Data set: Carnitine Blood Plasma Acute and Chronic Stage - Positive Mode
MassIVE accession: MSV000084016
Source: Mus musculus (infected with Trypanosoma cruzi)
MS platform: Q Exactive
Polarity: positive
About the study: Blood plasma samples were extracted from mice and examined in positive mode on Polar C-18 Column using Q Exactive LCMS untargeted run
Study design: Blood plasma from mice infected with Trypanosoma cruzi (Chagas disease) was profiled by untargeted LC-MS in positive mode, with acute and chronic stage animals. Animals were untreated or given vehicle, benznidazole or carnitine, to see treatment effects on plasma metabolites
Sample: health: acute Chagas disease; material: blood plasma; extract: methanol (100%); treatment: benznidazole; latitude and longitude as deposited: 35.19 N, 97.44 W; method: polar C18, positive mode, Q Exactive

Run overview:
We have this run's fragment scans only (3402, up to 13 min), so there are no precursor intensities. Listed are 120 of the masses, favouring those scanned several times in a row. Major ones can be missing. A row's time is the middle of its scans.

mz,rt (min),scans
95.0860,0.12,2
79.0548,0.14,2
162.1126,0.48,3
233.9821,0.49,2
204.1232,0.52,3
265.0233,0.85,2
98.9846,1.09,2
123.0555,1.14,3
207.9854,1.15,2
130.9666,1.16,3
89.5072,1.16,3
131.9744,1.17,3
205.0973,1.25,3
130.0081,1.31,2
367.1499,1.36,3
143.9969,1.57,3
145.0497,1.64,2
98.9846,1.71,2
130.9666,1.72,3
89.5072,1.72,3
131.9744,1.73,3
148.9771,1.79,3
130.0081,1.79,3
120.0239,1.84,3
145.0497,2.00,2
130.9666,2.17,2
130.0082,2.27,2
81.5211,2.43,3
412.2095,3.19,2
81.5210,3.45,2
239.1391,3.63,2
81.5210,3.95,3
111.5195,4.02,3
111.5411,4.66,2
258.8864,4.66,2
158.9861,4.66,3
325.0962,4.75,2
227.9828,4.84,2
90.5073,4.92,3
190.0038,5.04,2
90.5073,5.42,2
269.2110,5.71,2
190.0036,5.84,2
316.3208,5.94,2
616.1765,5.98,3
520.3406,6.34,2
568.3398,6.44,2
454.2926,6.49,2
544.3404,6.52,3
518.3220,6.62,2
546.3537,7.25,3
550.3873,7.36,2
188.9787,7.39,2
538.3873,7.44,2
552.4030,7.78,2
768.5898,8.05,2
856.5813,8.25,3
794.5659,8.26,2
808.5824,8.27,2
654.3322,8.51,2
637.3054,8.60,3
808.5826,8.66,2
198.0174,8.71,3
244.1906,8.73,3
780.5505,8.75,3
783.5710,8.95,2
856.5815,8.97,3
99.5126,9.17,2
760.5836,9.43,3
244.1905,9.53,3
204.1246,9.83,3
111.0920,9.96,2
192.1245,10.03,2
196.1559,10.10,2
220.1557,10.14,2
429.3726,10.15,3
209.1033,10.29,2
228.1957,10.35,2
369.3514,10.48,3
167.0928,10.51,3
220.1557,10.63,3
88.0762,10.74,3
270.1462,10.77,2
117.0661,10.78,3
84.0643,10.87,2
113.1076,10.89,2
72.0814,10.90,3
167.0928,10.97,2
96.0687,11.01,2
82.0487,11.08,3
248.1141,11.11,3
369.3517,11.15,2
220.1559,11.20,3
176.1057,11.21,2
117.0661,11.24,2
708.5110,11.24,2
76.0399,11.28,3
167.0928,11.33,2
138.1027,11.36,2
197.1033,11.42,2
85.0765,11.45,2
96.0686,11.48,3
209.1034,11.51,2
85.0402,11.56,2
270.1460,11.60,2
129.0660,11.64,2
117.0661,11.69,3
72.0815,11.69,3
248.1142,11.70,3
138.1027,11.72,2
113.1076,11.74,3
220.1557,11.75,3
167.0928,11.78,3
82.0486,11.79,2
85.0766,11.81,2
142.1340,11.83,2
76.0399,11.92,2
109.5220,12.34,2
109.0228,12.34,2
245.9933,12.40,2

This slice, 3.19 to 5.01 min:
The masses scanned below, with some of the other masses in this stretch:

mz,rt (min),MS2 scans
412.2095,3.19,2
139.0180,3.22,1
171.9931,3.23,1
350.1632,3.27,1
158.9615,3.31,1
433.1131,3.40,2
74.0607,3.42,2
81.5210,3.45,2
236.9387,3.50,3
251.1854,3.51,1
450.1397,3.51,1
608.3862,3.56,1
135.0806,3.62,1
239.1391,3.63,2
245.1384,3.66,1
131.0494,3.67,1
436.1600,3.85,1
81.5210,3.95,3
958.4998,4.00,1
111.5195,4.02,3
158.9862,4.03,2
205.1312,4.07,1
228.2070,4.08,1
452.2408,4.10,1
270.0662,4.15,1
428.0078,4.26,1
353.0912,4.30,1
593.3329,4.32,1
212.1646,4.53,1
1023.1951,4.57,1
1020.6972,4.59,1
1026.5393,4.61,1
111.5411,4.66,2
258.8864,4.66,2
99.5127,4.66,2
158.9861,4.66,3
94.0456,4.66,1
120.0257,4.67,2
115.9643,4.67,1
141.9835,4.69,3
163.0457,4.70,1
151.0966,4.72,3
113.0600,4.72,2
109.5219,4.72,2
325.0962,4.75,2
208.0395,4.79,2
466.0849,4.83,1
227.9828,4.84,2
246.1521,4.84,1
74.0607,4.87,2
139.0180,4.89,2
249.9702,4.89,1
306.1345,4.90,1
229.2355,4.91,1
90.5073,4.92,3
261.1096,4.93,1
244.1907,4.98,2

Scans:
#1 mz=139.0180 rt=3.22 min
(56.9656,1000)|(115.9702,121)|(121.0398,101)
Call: Probably not a sample metabolite as such: calcium adduct ion, CaC4H7N2O+. This scan alone may not settle the call. Estimated probability 0.90.

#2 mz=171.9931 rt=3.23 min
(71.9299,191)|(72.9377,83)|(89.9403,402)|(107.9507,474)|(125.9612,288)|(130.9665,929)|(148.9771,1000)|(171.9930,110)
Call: Likely inorganic or metal-containing ion. Estimated probability 0.80.

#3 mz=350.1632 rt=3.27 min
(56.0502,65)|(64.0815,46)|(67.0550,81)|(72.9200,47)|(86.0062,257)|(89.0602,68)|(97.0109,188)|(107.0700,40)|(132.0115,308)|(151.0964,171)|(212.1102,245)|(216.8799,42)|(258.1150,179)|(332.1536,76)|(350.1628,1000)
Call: Ion C15H28NO6S+, likely [M+H]+ of C15H27NO6S; structure open. Estimated probability 0.83.
Ranked candidates for C15H27NO6S [M+H]+:
  O=C(CCCCCCCC1NC(C(=O)O)CS1)OCC(O)CO (in silico) 0.22
  other 0.78
Peak formulas, by exact mass:
  56.0502 C3H6N+
  67.0550 C5H7+
  86.0062 C3H4NS+
  89.0602 C4H9O2+
  97.0109 C5H5S+
  107.0700 C4H11O3+
  132.0115 C4H6NO2S+
  151.0964 C6H15O4+ (C9H13NO2S lost)
  212.1102 C11H18NOS+ (C4H10O5 lost)
  332.1536 C15H26NO5S+ (H2O lost)
  350.1628 precursor

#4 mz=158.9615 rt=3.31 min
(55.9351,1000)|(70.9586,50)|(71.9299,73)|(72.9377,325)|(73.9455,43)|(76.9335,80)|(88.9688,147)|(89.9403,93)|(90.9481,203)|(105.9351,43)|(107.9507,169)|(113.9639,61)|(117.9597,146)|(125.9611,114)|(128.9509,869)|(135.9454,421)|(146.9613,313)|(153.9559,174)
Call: Likely salt cluster ion. Estimated probability 0.80.

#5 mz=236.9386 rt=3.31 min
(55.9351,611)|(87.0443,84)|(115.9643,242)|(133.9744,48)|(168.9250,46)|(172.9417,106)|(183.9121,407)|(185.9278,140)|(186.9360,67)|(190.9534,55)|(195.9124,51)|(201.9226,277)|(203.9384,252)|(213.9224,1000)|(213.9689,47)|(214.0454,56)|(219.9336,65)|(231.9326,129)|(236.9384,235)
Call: Likely inorganic or metal-containing ion. Estimated probability 0.80.

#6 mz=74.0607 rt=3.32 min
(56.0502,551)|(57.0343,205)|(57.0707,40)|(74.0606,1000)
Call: Ion formula probably C3H8NO+. Estimated probability 0.89.
Ranked candidates for C3H7NO [M+H]+:
  2-aminoprop-2-en-1-ol, C=C(N)CO 0.15
  N-Methylacetamide, CNC(C)=O 0.11
  Propanamide, CCC(N)=O 0.09
  3-aminoprop-2-en-1-ol, NC=CCO 0.08
  Aminoacetone, CC(=O)CN 0.07
  other 0.50
Peak formulas, by exact mass:
  56.0502 C3H6N+ (H2O lost)
  57.0343 C3H5O+ (NH3 lost)
  74.0606 precursor

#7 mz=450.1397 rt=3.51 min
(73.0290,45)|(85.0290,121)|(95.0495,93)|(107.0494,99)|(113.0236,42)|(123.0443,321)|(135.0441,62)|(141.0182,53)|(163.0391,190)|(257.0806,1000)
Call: Ion C21H24NO10+, likely [M+NH4]+ of C21H20O10; structure open. Estimated probability 1.00. Class: Isoflavonoids.
Ranked candidates for C21H20O10 [M+NH4]+:
  O=C1c2ccc(O)cc2OCC1c1ccc(OC2OC(C(=O)O)C(O)C(O)C2O)cc1 (in silico) 0.18
  Dihydrodaidzein 7-O-glucuronide, O=C1c2ccc(OC3OC(C(=O)O)C(O)C(O)C3O)cc2OCC1c1ccc(O)cc1 0.11
  other 0.71
Peak formulas, by exact mass:
  73.0290 C3H5O2+
  85.0290 C4H5O2+
  95.0495 C6H7O+
  107.0494 C7H7O+
  113.0236 C5H5O3+
  123.0443 C7H7O2+
  135.0441 C8H7O2+
  141.0182 C6H5O4+
  163.0391 C9H7O3+
  257.0806 C15H13O4+ (C6H11NO6 lost)

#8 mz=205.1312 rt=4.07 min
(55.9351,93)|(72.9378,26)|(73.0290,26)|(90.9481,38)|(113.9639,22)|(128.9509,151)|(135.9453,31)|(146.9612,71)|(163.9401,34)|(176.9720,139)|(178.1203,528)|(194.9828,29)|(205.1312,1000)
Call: Ion C10H18N2NaO+, likely [M+Na]+ of C10H18N2O; structure open. Another ion of the same compound would help confirm this. Estimated probability 0.91.
Peak formulas, by exact mass:
  178.1203 C9H17NNaO+ (HCN lost)
  205.1312 precursor

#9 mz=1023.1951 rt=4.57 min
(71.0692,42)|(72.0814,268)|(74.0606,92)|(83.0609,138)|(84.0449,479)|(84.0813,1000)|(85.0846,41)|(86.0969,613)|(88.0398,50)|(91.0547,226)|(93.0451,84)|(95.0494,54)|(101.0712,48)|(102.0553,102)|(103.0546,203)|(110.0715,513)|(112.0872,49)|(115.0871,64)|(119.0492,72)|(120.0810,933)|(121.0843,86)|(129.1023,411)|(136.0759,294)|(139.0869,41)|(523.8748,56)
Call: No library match. No confident formula. Low-mass fragments fit 120.0810 C8H10N+, 115.0871 C5H11N2O+, 110.0715 C5H8N3+, 103.0546 C8H7+, 102.0553 C4H8NO2+, 95.0494 C6H7O+, 93.0451 C5H5N2+, 91.0547 C7H7+, 86.0969 C5H12N+, 84.0813 C5H10N+, 84.0449 C4H6NO+, 83.0609 C4H7N2+, 74.0606 C3H8NO+, 72.0814 C4H10N+. Often a marker: 120.0810 (phenylalanine immonium), 110.0715 (histidine immonium), 91.0547 (benzyl or tropylium); isomers are possible.

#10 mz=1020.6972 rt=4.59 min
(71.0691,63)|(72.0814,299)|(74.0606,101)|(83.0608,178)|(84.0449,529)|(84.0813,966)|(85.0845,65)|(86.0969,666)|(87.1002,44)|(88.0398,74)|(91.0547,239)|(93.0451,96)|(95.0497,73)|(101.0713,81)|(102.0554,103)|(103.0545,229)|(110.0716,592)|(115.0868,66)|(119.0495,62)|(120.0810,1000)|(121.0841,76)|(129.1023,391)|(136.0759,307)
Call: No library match. No confident formula. Low-mass fragments fit 120.0810 C8H10N+, 115.0868 C5H11N2O+, 110.0716 C5H8N3+, 103.0545 C8H7+, 102.0554 C4H8NO2+, 101.0713 C4H9N2O+, 95.0497 C6H7O+, 93.0451 C5H5N2+, 91.0547 C7H7+, 88.0398 C3H6NO2+, 86.0969 C5H12N+, 84.0813 C5H10N+, 84.0449 C4H6NO+, 83.0608 C4H7N2+, 74.0606 C3H8NO+, 72.0814 C4H10N+. Often a marker: 120.0810 (phenylalanine immonium), 110.0716 (histidine immonium), 91.0547 (benzyl or tropylium); isomers are possible.

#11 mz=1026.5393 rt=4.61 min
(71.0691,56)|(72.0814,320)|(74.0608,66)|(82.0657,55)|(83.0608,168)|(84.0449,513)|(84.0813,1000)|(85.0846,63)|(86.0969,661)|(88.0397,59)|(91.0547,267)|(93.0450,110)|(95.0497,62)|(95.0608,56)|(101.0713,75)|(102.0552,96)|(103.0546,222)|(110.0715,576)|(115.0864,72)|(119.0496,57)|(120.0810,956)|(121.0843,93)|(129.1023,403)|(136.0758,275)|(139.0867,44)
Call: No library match. No confident formula. Low-mass fragments fit 120.0810 C8H10N+, 115.0864 C5H11N2O+, 110.0715 C5H8N3+, 103.0546 C8H7+, 102.0552 C4H8NO2+, 101.0713 C4H9N2O+, 95.0608 C5H7N2+, 95.0497 C6H7O+, 93.0450 C5H5N2+, 91.0547 C7H7+, 88.0397 C3H6NO2+, 86.0969 C5H12N+, 84.0813 C5H10N+, 84.0449 C4H6NO+, 83.0608 C4H7N2+, 82.0657 C5H8N+, 74.0608 C3H8NO+, 72.0814 C4H10N+. Often a marker: 120.0810 (phenylalanine immonium), 110.0715 (histidine immonium), 91.0547 (benzyl or tropylium); isomers are possible.

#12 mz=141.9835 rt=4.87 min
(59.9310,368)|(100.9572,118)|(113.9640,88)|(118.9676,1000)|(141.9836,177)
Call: Likely inorganic or metal-containing ion. Estimated probability 0.80.

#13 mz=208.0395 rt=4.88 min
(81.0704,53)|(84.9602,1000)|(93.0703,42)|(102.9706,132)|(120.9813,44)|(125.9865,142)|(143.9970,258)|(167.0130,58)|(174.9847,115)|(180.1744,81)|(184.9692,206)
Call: Probably not a sample metabolite as such: calcium adduct ion, CaC7H10N3O2+. Estimated probability 0.66.

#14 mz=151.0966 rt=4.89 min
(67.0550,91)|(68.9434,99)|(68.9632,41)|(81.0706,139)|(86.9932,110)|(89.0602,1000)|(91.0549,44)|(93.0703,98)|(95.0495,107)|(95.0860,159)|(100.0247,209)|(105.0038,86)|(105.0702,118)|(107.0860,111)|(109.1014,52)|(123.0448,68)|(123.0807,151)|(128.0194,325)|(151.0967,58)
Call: [M+H]+ of C6H14O4, probably Triethylene glycol, OCCOCCOCCO.

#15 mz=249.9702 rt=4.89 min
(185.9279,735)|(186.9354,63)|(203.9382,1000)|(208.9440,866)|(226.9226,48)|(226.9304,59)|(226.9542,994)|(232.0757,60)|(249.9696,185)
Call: Likely inorganic or metal-containing ion. Estimated probability 0.80.

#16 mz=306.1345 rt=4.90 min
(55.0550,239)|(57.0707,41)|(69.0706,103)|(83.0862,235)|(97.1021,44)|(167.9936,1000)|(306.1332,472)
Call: Ion formula probably C17H24NS2+. Estimated probability 0.51.
Peak formulas, by exact mass:
  55.0550 C4H7+
  57.0707 C4H9+
  69.0706 C5H9+
  83.0862 C6H11+
  97.1021 C7H13+
  167.9936 C7H6NS2+ (C10H18 lost)
  306.1332 precursor

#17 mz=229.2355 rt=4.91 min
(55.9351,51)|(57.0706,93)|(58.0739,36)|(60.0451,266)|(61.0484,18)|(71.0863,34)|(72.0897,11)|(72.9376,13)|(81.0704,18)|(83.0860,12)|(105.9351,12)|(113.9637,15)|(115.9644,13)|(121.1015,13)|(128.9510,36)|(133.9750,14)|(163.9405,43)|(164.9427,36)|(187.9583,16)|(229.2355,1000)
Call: Ion C14H30NO+, likely [M+H]+ of C14H29NO; structure open. What was isolated is the M+1 isotope of that ion. Estimated probability 0.87.

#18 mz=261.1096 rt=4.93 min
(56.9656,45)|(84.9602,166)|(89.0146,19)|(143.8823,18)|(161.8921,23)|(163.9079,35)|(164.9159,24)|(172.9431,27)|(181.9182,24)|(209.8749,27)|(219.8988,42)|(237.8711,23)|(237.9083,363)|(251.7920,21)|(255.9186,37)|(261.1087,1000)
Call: Likely inorganic or metal-containing ion. Estimated probability 0.80.

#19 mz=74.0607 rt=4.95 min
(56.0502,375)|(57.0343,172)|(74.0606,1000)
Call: Ion formula probably C3H8NO+. Estimated probability 0.89.
Ranked candidates for C3H7NO [M+H]+:
  2-aminoprop-2-en-1-ol, C=C(N)CO 0.15
  N-Methylacetamide, CNC(C)=O 0.11
  Propanamide, CCC(N)=O 0.09
  3-aminoprop-2-en-1-ol, NC=CCO 0.08
  Aminoacetone, CC(=O)CN 0.07
  other 0.50
Peak formulas, by exact mass:
  56.0502 C3H6N+ (H2O lost)
  57.0343 C3H5O+ (NH3 lost)
  74.0606 precursor

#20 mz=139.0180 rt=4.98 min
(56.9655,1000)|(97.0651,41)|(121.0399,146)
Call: Probably not a sample metabolite as such: calcium adduct ion, CaC4H7N2O+. Estimated probability 0.92.

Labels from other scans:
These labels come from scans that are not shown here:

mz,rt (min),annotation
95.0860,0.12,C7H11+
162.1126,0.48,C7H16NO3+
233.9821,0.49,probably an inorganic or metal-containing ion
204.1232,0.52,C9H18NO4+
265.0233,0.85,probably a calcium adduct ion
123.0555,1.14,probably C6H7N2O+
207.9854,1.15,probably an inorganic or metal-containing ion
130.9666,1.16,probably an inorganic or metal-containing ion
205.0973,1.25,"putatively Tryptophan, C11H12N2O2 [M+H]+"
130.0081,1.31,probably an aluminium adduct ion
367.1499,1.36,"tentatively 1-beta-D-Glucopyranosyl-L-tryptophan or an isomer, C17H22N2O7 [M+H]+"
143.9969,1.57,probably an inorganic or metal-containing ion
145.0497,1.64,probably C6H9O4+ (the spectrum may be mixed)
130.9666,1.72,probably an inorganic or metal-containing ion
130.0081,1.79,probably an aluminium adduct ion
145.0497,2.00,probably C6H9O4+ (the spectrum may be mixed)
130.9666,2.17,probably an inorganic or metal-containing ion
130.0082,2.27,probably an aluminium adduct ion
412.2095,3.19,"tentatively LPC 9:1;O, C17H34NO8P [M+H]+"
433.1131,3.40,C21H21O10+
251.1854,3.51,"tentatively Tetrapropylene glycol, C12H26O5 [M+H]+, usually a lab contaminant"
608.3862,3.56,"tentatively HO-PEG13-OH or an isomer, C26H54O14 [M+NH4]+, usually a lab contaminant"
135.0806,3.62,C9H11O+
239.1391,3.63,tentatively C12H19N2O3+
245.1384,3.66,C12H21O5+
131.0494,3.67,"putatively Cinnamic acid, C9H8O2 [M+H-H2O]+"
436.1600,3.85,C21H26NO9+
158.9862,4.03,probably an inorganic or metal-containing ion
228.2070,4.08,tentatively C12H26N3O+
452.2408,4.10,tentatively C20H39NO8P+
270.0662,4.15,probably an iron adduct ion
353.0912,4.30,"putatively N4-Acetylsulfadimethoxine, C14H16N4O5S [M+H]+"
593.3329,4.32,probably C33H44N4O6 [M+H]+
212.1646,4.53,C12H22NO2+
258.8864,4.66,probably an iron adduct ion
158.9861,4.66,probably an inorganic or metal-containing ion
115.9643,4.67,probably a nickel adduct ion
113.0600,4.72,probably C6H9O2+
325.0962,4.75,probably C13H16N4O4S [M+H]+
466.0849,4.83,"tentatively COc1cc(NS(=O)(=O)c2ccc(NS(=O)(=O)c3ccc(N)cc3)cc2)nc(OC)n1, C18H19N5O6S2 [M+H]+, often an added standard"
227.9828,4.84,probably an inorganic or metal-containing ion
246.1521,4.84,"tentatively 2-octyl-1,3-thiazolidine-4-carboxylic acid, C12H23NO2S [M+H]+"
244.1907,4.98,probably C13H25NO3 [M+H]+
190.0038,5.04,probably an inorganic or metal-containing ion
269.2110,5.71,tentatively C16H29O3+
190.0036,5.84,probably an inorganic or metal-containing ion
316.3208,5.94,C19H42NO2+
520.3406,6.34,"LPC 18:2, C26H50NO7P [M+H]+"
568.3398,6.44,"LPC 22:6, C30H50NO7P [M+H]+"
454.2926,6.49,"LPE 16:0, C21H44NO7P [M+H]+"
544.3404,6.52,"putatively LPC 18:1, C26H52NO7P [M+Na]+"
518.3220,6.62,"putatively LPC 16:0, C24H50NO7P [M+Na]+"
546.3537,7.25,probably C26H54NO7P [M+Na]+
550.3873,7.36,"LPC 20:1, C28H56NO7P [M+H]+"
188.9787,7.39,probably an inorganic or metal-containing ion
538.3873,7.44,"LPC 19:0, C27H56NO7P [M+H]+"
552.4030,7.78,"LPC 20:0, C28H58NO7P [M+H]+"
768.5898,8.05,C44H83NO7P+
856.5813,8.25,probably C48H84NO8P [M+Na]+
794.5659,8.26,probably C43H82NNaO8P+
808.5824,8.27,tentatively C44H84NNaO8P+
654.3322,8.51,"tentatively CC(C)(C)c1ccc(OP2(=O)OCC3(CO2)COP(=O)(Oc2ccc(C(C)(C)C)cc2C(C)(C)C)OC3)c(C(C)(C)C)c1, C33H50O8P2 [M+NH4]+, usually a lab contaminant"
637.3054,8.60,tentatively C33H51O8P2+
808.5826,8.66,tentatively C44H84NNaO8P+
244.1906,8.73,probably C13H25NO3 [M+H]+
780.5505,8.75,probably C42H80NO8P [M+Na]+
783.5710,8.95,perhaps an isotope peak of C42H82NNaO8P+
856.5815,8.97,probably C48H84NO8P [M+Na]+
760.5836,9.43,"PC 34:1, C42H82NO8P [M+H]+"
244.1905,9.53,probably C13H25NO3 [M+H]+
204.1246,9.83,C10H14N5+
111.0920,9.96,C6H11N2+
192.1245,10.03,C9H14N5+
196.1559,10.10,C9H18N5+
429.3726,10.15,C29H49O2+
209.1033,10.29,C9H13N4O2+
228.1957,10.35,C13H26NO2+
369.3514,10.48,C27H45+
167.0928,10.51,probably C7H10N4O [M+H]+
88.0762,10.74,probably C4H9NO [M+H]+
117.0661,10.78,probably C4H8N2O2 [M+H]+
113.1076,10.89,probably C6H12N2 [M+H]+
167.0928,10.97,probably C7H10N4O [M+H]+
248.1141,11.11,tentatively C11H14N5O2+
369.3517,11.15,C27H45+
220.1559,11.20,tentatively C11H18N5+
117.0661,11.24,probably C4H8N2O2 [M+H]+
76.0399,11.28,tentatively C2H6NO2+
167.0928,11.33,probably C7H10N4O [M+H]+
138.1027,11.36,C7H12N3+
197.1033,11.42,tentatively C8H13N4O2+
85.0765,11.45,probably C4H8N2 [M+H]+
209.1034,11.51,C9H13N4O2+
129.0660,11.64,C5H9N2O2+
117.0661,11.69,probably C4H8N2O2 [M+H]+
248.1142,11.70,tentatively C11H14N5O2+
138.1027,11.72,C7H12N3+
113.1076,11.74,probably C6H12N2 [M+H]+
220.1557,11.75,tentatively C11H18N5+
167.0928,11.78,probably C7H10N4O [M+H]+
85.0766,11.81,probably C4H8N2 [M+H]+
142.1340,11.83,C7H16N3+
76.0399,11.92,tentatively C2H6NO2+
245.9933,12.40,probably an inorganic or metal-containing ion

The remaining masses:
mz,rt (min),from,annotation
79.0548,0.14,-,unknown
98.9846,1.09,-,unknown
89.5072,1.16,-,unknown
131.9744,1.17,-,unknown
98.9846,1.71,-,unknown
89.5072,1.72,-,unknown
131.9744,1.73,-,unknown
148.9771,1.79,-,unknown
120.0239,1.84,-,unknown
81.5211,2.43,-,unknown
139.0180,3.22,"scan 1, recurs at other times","probably a calcium adduct ion (perhaps background, or a peak's tail)"
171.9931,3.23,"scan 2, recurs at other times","probably an inorganic or metal-containing ion (perhaps background, or a peak's tail)"
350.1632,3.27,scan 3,probably C15H27NO6S [M+H]+
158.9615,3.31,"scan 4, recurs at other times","probably a salt cluster ion (perhaps background, or a peak's tail)"
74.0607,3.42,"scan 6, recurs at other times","tentatively C3H8NO+ (perhaps background, or a peak's tail)"
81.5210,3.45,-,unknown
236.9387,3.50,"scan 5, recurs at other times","probably an inorganic or metal-containing ion (perhaps background, or a peak's tail)"
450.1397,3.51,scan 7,probably C21H20O10 [M+NH4]+
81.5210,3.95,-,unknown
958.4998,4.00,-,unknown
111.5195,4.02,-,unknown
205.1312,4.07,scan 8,probably C10H18N2O [M+Na]+
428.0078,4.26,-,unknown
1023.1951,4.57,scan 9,unknown
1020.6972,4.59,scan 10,unknown
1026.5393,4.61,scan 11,unknown
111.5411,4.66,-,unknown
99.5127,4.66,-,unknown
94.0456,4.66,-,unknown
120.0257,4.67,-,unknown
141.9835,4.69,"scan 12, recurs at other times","probably an inorganic or metal-containing ion (perhaps background, or a peak's tail)"
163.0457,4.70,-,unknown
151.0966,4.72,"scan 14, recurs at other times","likely Triethylene glycol, C6H14O4 [M+H]+, usually a lab contaminant (perhaps background, or a peak's tail)"
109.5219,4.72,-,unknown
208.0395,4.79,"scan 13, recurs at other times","probably a calcium adduct ion (perhaps background, or a peak's tail)"
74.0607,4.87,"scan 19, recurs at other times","tentatively C3H8NO+ (perhaps background, or a peak's tail)"
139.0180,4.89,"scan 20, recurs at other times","probably a calcium adduct ion (perhaps background, or a peak's tail)"
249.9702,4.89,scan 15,probably an inorganic or metal-containing ion
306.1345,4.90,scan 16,tentatively C17H24NS2+
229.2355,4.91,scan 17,perhaps an isotope peak of C14H30NO+
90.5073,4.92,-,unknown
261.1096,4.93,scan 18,probably an inorganic or metal-containing ion
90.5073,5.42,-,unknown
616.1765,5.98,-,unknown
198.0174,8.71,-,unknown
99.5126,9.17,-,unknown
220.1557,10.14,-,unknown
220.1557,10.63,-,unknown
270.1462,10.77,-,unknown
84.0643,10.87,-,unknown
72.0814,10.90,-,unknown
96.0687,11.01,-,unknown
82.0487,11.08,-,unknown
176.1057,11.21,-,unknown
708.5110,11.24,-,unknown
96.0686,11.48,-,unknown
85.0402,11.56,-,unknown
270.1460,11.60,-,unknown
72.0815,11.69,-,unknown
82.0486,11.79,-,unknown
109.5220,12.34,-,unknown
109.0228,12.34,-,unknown